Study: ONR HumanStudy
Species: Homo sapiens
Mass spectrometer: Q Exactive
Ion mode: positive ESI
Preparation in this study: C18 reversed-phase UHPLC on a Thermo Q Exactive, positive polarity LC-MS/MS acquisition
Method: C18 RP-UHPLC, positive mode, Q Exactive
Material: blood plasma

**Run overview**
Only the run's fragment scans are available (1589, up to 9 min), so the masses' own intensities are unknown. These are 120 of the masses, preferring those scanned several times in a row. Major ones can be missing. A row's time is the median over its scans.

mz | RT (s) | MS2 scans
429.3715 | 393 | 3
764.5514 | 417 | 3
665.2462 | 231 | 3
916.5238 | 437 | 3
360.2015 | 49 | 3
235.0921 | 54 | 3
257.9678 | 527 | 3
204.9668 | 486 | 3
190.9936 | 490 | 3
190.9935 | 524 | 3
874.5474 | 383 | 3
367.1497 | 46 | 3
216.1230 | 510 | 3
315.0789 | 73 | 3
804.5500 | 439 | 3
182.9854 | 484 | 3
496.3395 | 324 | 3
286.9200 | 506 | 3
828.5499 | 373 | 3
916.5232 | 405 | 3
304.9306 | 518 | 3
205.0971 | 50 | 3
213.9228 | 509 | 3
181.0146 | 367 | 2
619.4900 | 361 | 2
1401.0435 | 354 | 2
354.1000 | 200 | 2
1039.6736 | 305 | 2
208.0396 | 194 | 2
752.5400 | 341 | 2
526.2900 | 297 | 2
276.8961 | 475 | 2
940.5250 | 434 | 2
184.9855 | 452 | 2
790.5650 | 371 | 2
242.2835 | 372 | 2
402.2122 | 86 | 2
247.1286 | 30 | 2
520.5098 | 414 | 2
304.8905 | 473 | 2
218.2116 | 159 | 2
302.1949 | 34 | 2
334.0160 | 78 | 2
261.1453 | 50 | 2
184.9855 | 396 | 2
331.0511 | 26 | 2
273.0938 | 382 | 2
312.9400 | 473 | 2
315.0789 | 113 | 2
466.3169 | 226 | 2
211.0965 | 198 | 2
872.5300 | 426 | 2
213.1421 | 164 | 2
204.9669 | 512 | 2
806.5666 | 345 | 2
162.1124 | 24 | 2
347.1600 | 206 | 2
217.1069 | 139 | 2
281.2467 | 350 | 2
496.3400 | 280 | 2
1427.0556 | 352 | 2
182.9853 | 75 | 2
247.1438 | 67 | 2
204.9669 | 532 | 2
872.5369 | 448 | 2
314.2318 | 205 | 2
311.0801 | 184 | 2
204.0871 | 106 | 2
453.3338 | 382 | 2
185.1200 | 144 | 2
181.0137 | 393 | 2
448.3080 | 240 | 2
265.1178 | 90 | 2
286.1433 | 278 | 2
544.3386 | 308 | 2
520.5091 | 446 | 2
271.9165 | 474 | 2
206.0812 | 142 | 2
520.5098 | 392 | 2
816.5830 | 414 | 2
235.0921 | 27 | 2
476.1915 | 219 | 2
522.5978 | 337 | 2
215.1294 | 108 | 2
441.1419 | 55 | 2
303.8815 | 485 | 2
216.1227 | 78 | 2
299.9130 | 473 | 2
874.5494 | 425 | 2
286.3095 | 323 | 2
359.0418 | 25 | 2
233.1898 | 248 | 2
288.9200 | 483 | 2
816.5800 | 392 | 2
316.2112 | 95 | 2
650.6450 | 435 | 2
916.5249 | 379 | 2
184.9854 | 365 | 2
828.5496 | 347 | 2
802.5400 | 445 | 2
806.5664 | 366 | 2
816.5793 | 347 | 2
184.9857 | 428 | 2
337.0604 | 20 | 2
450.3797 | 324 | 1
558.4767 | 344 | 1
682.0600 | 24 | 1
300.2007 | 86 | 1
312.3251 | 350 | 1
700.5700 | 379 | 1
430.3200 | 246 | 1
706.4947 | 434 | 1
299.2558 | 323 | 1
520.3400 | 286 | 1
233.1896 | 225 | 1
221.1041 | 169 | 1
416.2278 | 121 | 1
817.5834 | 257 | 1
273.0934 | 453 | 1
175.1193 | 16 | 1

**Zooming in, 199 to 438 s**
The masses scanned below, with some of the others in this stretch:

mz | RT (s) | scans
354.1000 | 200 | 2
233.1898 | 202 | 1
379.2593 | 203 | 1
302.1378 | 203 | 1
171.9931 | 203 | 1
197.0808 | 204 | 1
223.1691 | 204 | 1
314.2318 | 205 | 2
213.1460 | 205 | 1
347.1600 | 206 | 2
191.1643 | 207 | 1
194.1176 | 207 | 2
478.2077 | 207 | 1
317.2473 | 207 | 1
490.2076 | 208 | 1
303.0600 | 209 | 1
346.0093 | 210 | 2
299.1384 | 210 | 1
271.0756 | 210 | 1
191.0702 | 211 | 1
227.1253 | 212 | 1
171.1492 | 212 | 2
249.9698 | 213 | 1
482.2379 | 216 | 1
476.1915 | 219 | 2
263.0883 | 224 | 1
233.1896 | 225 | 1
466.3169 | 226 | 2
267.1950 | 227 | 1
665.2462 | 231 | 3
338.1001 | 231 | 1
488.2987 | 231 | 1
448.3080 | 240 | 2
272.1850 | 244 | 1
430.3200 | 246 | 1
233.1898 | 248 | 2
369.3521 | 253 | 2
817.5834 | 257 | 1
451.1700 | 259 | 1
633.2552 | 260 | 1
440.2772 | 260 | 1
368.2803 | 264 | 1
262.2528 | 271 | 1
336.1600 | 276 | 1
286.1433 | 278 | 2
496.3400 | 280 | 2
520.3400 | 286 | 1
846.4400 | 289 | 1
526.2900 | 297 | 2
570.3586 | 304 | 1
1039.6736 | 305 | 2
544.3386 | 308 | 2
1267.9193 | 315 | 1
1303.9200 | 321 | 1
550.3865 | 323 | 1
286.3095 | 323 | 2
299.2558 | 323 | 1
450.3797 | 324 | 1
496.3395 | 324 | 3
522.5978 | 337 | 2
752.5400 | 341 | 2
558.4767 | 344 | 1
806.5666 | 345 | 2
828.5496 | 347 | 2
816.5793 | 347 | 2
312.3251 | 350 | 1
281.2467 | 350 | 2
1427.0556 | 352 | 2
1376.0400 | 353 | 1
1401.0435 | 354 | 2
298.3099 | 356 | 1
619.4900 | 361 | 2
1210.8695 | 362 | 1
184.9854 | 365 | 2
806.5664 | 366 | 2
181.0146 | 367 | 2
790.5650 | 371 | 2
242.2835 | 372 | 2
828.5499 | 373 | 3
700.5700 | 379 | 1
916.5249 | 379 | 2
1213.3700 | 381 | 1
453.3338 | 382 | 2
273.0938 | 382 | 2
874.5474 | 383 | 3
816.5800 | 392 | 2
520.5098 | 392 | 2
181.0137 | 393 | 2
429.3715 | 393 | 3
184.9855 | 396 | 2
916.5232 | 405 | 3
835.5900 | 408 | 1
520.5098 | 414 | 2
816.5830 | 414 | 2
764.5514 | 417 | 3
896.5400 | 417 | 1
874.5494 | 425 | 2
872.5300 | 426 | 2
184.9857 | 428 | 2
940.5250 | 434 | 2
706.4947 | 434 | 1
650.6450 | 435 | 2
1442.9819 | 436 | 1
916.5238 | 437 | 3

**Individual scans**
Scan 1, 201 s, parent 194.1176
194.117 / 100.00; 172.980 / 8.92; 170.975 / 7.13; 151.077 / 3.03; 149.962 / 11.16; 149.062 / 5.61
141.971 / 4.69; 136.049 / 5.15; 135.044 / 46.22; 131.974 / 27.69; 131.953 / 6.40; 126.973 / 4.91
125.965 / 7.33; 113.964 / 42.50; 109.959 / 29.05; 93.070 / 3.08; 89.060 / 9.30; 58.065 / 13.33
Ion formula probably C11H16NO2+.

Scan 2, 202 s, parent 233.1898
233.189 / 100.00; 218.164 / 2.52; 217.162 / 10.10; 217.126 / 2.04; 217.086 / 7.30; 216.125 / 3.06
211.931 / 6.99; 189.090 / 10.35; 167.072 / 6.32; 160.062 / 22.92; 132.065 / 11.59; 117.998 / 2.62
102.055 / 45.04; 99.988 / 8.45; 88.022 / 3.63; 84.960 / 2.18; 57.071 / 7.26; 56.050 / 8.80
Ion formula probably C16H25O+. This spectrum alone may not be enough to confirm it. Much of the strong signal is not assigned to this ion.

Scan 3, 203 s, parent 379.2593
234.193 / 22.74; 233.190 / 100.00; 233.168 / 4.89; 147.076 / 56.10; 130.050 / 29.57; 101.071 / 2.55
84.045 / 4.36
Ranked ion formulas (unconfirmed): C21H35N2O4+, score 0.79. The first would be C21H34N2O4 as [M+H]+. If C21H35N2O4+: peaks explained: 233.190 C16H25O+, 147.076 C5H11N2O3+, 130.050 C5H8NO3+, 84.045 C4H6NO+. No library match.

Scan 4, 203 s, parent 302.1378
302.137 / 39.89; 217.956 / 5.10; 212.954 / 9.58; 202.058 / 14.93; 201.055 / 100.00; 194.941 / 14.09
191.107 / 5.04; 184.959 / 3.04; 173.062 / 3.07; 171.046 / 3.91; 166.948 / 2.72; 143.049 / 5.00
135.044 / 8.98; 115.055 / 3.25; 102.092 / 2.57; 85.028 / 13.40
Ion formula probably C17H20NO4+. Confidence 0.74. Class: Benzodioxoles.
Assigned peaks:
  85.028: C4H5O2+
  135.044: C8H7O2+
  143.049: C10H7O+
  191.107: C12H15O2+
  201.055: C12H9O3+
  302.137: precursor

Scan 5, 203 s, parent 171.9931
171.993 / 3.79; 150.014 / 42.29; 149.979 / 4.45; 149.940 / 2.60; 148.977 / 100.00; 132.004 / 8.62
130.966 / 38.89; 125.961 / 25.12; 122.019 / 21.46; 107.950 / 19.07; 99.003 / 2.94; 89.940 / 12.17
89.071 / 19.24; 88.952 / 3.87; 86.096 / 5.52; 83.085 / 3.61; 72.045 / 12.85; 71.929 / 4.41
Likely inorganic or metal-containing ion. Confidence 0.80.

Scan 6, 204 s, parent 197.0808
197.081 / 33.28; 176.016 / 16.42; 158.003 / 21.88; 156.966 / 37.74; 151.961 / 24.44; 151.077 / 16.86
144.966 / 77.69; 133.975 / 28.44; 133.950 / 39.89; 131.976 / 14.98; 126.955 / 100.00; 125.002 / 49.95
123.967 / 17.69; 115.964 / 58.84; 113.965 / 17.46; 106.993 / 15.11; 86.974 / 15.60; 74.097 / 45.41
Likely calcium adduct ion: CaC5H16N3ONa+. Confidence 0.65.

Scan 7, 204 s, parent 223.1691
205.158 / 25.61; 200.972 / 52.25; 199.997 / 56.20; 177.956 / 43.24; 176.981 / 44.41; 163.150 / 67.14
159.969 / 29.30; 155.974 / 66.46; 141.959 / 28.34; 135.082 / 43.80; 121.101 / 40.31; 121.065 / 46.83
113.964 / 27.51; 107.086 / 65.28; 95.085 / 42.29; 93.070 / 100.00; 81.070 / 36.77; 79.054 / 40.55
The ion is C14H23O2+.

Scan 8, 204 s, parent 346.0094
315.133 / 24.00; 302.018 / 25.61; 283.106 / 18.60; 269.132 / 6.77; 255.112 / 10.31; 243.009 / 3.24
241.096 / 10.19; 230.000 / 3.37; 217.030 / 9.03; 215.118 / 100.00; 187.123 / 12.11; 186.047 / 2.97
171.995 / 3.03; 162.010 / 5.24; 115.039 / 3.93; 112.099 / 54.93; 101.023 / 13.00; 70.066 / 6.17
By mass alone: 101.023 C4H5O3+, 70.066 C4H8N+. No confident formula. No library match.

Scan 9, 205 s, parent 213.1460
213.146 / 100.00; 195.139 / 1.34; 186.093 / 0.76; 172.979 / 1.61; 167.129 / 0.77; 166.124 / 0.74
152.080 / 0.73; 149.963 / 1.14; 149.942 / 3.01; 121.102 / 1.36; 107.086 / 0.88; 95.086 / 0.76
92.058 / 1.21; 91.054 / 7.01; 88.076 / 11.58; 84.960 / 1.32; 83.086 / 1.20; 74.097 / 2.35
The ion is C10H22NaO3+. Another ion of the same compound would help confirm this.

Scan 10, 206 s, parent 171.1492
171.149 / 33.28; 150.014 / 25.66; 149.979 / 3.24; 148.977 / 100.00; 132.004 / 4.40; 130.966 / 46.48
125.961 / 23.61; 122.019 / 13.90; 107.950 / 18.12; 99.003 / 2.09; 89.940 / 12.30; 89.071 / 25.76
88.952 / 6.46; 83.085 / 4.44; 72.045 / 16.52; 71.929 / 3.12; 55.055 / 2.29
Ion formula probably C9H19N2O+. Much of the strong signal is not assigned to this ion.

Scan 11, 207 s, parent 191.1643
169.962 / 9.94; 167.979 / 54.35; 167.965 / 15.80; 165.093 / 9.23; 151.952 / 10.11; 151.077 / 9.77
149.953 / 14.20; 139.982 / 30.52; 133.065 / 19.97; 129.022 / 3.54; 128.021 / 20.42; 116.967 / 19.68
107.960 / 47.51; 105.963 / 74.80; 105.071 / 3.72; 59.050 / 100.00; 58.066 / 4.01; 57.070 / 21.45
Ion formula probably C10H23O3+. Much of the strong signal is not assigned to this ion.

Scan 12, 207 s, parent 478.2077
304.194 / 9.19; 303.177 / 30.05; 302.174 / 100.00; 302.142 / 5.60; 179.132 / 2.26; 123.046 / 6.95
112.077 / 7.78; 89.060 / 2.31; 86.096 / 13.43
Ion formula probably C24H32NO9+. This scan alone may not settle the call. Confidence 0.66.
Assigned peaks:
  86.096: C5H12N+
  302.174: C18H24NO3+

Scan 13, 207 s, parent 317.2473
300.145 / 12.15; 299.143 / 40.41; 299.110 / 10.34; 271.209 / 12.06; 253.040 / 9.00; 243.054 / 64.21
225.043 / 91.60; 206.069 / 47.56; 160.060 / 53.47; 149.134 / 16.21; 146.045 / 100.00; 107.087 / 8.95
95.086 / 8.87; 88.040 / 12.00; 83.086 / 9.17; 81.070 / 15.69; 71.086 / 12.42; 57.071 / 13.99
By mass alone: 95.086 C7H11+, 88.040 C3H6NO2+, 83.086 C6H11+, 81.070 C6H9+, 71.086 C5H11+, 57.071 C4H9+. No confident formula. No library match.

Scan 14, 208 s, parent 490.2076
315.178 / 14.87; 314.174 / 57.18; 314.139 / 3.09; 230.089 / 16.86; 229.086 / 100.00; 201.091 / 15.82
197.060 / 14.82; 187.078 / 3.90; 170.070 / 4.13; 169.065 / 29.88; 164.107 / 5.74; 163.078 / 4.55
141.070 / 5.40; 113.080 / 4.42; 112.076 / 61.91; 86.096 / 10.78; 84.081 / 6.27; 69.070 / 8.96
C25H32NO9+; most likely C25H31NO9 as [M+H]+. No structure assigned. Confidence 0.89. Class: Organooxygen compounds.
Assigned peaks:
  69.070: C5H9+
  84.081: C5H10N+
  86.096: C5H12N+
  112.076: C6H10NO+
  141.070: C11H9+
  164.107: C10H14NO+
  169.065: C12H9O+
  197.060: C13H9O2+
  201.091: C13H13O2+
  229.086: C14H13O3+
  314.174: C19H24NO3+
Candidates for C25H31NO9 [M+H]+, with the chance of each:
  15% COc1cc(C=CC=CC=CC(=O)N2CCCCC2)ccc1OC1OC(C(=O)O)C(O)C(O)C1O (in silico)
  85% none of these

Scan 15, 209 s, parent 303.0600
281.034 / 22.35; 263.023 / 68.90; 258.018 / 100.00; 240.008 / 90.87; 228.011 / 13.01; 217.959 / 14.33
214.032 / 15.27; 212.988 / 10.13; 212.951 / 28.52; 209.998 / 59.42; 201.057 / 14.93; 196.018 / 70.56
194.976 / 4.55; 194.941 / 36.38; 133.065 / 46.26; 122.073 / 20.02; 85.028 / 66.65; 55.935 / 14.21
Likely iron adduct ion: FeC11H21NO3S+. Confidence 0.62.

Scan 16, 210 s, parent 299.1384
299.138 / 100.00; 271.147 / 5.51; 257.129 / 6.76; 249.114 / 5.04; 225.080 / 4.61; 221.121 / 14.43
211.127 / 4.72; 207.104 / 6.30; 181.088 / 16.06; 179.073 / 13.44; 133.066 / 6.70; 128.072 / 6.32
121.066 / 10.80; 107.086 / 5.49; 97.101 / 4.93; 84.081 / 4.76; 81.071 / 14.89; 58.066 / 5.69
Ion formula probably C17H19N2O3+. This scan alone may not settle the call. Confidence 0.66.
Assigned peaks:
  58.066: C3H8N+
  81.071: C6H9+
  84.081: C5H10N+
  97.101: C7H13+
  107.086: C8H11+
  128.072: C6H10NO2+
  179.073: C13H9N+•
  181.088: C13H11N+•
  207.104: C15H13N+•
  221.121: C16H15N+•
  257.129: C15H17N2O2+
  299.138: precursor

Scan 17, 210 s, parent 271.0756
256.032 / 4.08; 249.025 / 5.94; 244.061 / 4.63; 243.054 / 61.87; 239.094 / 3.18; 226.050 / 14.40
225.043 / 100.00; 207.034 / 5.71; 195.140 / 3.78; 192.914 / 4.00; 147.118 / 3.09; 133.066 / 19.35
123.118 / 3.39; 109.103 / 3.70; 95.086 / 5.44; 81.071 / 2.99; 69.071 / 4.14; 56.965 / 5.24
Likely siloxane background ion. Confidence 0.95.

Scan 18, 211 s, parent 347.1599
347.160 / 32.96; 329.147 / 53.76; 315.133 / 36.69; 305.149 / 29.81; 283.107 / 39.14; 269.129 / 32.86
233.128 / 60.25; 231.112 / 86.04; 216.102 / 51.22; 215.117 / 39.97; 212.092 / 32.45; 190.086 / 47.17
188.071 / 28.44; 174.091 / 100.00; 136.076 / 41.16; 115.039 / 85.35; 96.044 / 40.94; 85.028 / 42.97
C18H23N2O5+; most likely C18H22N2O5 as [M+H]+. No structure assigned. Confidence 0.86.
Assigned peaks:
  85.028: C4H5O2+
  96.044: C5H6NO+
  115.039: C5H7O3+
  136.076: C8H10NO+
  174.091: C11H12NO+
  188.071: C11H10NO2+
  190.086: C11H12NO2+
  212.092: C10H14NO4+
  215.117: C13H15N2O+
  216.102: C13H14NO2+
  231.112: C13H15N2O2+
  233.128: C13H17N2O2+
  269.129: C16H17N2O2+
  283.107: C16H15N2O3+
  305.149: C16H21N2O4+
  315.133: C17H19N2O4+
  347.160: precursor

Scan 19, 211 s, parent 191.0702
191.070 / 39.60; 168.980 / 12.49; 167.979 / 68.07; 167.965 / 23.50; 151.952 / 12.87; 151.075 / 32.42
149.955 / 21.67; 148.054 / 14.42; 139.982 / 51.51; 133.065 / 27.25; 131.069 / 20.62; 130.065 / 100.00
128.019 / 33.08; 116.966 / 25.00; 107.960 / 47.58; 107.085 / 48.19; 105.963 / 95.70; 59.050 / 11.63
Ion formula probably C11H11O3+. This scan alone may not settle the call. Much of the strong signal is not assigned to this ion.

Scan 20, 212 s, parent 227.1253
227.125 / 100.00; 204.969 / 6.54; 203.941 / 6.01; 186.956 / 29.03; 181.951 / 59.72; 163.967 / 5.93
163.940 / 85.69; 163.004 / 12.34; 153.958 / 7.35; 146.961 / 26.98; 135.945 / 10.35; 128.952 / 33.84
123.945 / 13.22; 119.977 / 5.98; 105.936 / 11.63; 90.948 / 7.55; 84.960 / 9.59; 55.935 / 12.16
Likely inorganic or metal-containing ion. Confidence 0.80.

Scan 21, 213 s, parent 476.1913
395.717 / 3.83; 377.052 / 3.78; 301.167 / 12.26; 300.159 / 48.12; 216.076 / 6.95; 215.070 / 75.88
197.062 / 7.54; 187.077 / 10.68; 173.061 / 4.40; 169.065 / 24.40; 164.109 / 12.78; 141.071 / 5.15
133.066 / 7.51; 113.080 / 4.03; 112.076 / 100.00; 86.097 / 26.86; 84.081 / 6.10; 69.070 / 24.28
C24H30NO9+; most likely C24H29NO9 as [M+H]+. No structure assigned. Confidence 0.85.
Assigned peaks:
  69.070: C5H9+
  84.081: C5H10N+
  86.097: C5H12N+
  112.076: C6H10NO+
  169.065: C12H9O+
  215.070: C13H11O3+
  300.159: C18H22NO3+
  301.167: C18H23NO3+•

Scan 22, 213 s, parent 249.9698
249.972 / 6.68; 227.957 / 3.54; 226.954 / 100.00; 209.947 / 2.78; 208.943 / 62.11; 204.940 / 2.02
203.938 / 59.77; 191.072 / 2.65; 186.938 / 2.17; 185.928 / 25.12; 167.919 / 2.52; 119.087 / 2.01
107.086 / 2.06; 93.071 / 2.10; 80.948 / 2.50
Likely inorganic or metal-containing ion. Confidence 0.80.

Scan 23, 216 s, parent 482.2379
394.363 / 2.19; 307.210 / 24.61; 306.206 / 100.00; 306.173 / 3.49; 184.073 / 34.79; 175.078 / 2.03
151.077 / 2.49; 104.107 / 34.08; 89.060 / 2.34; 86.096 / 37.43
Precursor loses C6H8O6 to 306.206. By mass alone: 104.107 C5H14NO+, 86.096 C5H12N+. No confident formula. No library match.

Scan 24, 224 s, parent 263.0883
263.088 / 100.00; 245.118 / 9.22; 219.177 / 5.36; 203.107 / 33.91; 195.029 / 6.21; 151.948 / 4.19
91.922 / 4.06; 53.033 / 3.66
Ion formula probably C12H16NaO5+. Another ion of the same compound would help confirm this.

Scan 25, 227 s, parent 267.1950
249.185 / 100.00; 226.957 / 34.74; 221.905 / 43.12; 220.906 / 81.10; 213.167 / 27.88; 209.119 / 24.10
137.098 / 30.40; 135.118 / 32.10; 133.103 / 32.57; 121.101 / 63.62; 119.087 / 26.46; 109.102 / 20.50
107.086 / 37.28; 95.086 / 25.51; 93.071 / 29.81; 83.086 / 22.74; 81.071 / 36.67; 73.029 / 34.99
The ion is C16H27O3+.

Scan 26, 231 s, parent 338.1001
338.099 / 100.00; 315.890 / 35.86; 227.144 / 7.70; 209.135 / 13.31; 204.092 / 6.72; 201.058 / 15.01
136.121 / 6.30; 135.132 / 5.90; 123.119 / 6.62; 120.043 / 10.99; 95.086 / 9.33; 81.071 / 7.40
By mass alone: 95.086 C7H11+, 81.071 C6H9+. No confident formula. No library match.

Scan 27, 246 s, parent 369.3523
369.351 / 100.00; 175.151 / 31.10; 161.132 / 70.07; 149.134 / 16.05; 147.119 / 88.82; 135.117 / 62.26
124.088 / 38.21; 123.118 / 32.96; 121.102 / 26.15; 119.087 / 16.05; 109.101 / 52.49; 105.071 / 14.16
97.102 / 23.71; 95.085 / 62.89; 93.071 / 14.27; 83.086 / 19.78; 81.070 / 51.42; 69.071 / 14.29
The ion is C27H45+. Confidence 1.00. Class: Steroids and steroid derivatives.
Assigned peaks:
  69.071: C5H9+
  81.070: C6H9+
  83.086: C6H11+
  93.071: C7H9+
  95.085: C7H11+
  97.102: C7H13+
  105.071: C8H9+
  109.101: C8H13+
  121.102: C9H13+
  135.117: C10H15+
  161.132: C12H17+
  369.351: precursor
Candidates, with the chance of each:
  18% Cholestan-3-One, CC(C)CCCC(C)C1CCC2C3CCC4CC(=O)CCC4(C)C3CCC12C as [M+H-H2O]+
  7% 5-beta-cholestan-3-beta,6-beta-diol, CC(C)CCCC(C)C1CCC2C3CC(O)C4CC(O)CCC4(C)C3CCC12C as [M+H-2H2O]+
  6% 5beta-cholestane-3alpha,7alpha-diol, CC(C)CCCC(C)C1CCC2C3C(O)CC4CC(O)CCC4(C)C3CCC12C as [M+H-2H2O]+
  6% 5alpha-Hydroxycholesterol, CC(C)CCCC(C)C1CCC2C3CCC4(O)CC(O)CCC4(C)C3CCC12C as [M+H-2H2O]+
  5% CC(C)CCCC(C)C1CCC2C3CCC4CC(O)CC(O)C4(C)C3CCC12C as [M+H-2H2O]+
  58% none of these

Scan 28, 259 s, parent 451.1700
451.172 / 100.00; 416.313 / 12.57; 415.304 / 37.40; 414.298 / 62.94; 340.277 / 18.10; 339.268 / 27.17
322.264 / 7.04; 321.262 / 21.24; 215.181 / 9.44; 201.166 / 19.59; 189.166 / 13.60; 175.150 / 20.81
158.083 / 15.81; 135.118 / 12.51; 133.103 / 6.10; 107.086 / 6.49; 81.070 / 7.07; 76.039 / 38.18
By mass alone: 107.086 C8H11+, 81.070 C6H9+, 76.039 C2H6NO2+. No confident formula. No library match.

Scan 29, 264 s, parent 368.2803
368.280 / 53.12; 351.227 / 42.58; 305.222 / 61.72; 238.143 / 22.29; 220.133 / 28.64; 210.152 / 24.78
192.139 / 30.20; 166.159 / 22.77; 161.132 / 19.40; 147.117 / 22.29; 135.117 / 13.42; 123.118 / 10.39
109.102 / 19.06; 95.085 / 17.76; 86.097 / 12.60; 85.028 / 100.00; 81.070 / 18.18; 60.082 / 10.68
Ion formula probably C21H38NO4+. Confidence 0.80.
Assigned peaks:
  60.082: C3H10N+
  81.070: C6H9+
  85.028: C4H5O2+
  86.097: C5H12N+
  95.085: C7H11+
  135.117: C10H15+
  147.117: C11H15+
  161.132: C12H17+
  166.159: C11H20N+
  192.139: C12H18NO+
  238.143: C13H20NO3+
  368.280: precursor

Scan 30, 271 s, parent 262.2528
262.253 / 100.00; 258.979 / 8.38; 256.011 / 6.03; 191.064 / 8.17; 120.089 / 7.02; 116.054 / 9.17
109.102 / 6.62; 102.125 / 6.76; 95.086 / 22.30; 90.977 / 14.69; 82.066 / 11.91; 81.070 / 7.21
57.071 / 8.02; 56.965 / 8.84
The ion is C18H32N+.

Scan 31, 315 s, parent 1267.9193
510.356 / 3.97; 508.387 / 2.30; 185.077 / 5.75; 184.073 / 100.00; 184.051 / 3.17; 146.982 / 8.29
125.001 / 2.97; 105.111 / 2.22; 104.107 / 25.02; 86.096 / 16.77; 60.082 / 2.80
By mass alone: 104.107 C5H14NO+, 86.096 C5H12N+. No confident formula. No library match.

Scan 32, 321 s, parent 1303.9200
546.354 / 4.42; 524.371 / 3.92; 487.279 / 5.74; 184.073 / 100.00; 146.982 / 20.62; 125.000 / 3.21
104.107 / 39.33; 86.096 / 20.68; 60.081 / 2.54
By mass alone: 104.107 C5H14NO+, 86.096 C5H12N+. No confident formula. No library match.

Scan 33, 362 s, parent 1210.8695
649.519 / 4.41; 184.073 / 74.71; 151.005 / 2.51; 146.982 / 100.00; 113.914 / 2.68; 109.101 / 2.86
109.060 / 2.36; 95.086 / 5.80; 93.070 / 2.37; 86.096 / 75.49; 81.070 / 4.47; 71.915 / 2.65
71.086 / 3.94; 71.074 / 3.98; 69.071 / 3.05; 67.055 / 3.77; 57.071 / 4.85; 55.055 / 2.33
By mass alone: 95.086 C7H11+, 86.096 C5H12N+. No confident formula. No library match.

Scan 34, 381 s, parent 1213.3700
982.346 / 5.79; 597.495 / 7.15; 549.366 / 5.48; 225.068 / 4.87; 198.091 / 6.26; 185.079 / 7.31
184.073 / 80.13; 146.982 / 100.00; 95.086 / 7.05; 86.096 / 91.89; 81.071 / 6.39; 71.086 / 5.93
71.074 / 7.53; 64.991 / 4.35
By mass alone: 86.096 C5H12N+, 81.071 C6H9+, 71.086 C5H11+. No confident formula. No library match.

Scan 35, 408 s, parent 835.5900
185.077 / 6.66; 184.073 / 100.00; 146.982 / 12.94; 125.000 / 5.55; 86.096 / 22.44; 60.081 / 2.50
Ion formula probably C45H85N2NaO8P+. Another ion of the same compound would help confirm this. Confidence 0.56.
Assigned peaks:
  86.096: C5H12N+
  146.982: C2H5NaO4P+

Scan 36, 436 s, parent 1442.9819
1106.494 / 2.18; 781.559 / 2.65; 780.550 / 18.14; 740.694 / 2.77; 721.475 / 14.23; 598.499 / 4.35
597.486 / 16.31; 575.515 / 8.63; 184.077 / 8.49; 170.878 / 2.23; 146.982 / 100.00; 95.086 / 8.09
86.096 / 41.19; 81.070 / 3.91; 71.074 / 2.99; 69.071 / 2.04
By mass alone: 95.086 C7H11+, 86.096 C5H12N+. No confident formula. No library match.

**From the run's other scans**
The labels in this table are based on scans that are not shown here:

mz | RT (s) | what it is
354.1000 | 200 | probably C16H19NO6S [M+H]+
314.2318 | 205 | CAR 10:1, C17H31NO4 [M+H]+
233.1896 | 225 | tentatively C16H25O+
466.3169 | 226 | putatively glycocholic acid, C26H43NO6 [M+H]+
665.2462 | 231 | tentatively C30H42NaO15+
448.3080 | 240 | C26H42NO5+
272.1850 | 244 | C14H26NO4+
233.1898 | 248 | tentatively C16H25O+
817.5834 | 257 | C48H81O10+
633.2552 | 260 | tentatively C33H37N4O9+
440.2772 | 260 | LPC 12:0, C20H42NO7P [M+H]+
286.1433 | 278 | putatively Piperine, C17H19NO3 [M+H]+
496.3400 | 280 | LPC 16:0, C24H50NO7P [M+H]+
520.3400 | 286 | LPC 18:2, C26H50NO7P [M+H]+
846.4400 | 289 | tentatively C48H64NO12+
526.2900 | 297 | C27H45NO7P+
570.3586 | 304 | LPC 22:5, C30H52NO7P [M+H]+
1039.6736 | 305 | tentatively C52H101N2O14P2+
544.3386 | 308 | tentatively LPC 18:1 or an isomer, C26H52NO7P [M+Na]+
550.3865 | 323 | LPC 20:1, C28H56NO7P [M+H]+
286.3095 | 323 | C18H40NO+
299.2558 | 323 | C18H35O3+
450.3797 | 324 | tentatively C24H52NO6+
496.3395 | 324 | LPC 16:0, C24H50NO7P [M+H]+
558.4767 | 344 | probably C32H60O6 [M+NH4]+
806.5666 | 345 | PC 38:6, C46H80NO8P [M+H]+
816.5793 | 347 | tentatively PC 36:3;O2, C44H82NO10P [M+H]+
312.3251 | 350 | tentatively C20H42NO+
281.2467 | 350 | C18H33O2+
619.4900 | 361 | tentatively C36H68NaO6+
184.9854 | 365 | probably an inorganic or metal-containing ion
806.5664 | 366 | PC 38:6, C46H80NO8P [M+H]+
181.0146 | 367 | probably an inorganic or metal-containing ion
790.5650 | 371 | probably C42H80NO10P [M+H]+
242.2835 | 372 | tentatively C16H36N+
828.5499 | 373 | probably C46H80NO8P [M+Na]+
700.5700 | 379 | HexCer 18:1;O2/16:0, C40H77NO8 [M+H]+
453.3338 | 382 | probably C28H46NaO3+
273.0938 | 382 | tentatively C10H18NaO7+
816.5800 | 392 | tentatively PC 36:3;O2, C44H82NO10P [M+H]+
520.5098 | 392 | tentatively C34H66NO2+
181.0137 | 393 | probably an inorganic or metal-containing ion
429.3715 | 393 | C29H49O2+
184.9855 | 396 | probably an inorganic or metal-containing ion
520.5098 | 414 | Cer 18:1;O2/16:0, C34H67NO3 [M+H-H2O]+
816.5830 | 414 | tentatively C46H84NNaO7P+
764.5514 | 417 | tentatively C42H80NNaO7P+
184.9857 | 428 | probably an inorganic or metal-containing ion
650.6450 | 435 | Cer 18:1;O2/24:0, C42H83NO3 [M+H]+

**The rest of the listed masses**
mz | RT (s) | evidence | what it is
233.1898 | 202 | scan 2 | tentatively C16H25O+ (the spectrum may be mixed)
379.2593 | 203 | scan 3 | no label
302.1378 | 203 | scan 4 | tentatively C17H20NO4+
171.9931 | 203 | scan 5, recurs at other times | probably an inorganic or metal-containing ion (perhaps background, or a peak's tail)
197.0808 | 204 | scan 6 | probably a calcium adduct ion
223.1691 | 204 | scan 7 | probably C14H23O2+
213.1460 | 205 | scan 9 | probably C10H22NaO3+
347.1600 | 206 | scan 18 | probably C18H22N2O5 [M+H]+
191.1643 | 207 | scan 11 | tentatively C10H23O3+ (the spectrum may be mixed)
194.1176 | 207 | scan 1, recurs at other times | tentatively C11H16NO2+ (perhaps background, or a peak's tail)
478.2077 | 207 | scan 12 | tentatively C24H32NO9+
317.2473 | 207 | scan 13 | no label
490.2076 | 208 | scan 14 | probably C25H31NO9 [M+H]+
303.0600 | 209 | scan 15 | probably an iron adduct ion
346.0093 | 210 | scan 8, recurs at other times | no label (perhaps background, or a peak's tail)
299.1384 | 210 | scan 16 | tentatively C17H19N2O3+
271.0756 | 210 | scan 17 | probably a siloxane background ion
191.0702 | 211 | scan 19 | tentatively C11H11O3+ (the spectrum may be mixed)
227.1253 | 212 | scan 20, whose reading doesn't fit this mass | no label
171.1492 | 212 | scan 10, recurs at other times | tentatively C9H19N2O+ (the spectrum may be mixed) (perhaps background, or a peak's tail)
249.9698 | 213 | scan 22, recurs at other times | probably an inorganic or metal-containing ion (perhaps background, or a peak's tail)
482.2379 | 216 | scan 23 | no label
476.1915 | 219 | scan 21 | probably C24H29NO9 [M+H]+
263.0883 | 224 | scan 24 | tentatively C12H16NaO5+
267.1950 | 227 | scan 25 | probably C16H27O3+
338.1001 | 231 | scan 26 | no label
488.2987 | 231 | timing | probably [M+Na]+ of the molecule that gives 466.3169 (putatively glycocholic acid)
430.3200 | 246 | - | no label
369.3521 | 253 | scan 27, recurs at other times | C27H45+ (perhaps background, or a peak's tail)
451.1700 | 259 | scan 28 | no label
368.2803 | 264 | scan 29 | tentatively C21H38NO4+
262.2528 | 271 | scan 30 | probably C18H32N+
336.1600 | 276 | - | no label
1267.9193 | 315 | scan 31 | no label
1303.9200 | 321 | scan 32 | no label
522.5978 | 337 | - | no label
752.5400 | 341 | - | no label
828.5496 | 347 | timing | probably [M+Na]+ of the molecule that gives 806.5666 (PC 38:6)
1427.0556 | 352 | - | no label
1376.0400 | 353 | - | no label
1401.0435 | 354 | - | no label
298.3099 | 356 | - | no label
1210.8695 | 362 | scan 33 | no label
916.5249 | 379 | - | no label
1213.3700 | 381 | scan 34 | no label
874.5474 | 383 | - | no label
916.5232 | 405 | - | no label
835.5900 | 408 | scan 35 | tentatively C45H85N2NaO8P+
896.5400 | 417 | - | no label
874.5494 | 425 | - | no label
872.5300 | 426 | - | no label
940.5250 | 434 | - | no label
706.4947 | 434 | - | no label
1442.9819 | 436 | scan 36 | no label
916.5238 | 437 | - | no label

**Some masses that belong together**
- At 226 s, 2 masses probably come from one molecule, putatively glycocholic acid (C26H43NO6): 466.3169 [M+H]+ and 488.2987 [M+Na]+.
- At 345 s, 2 masses probably come from one molecule, PC 38:6 (C46H80NO8P): 806.5666 [M+H]+ and 828.5496 [M+Na]+.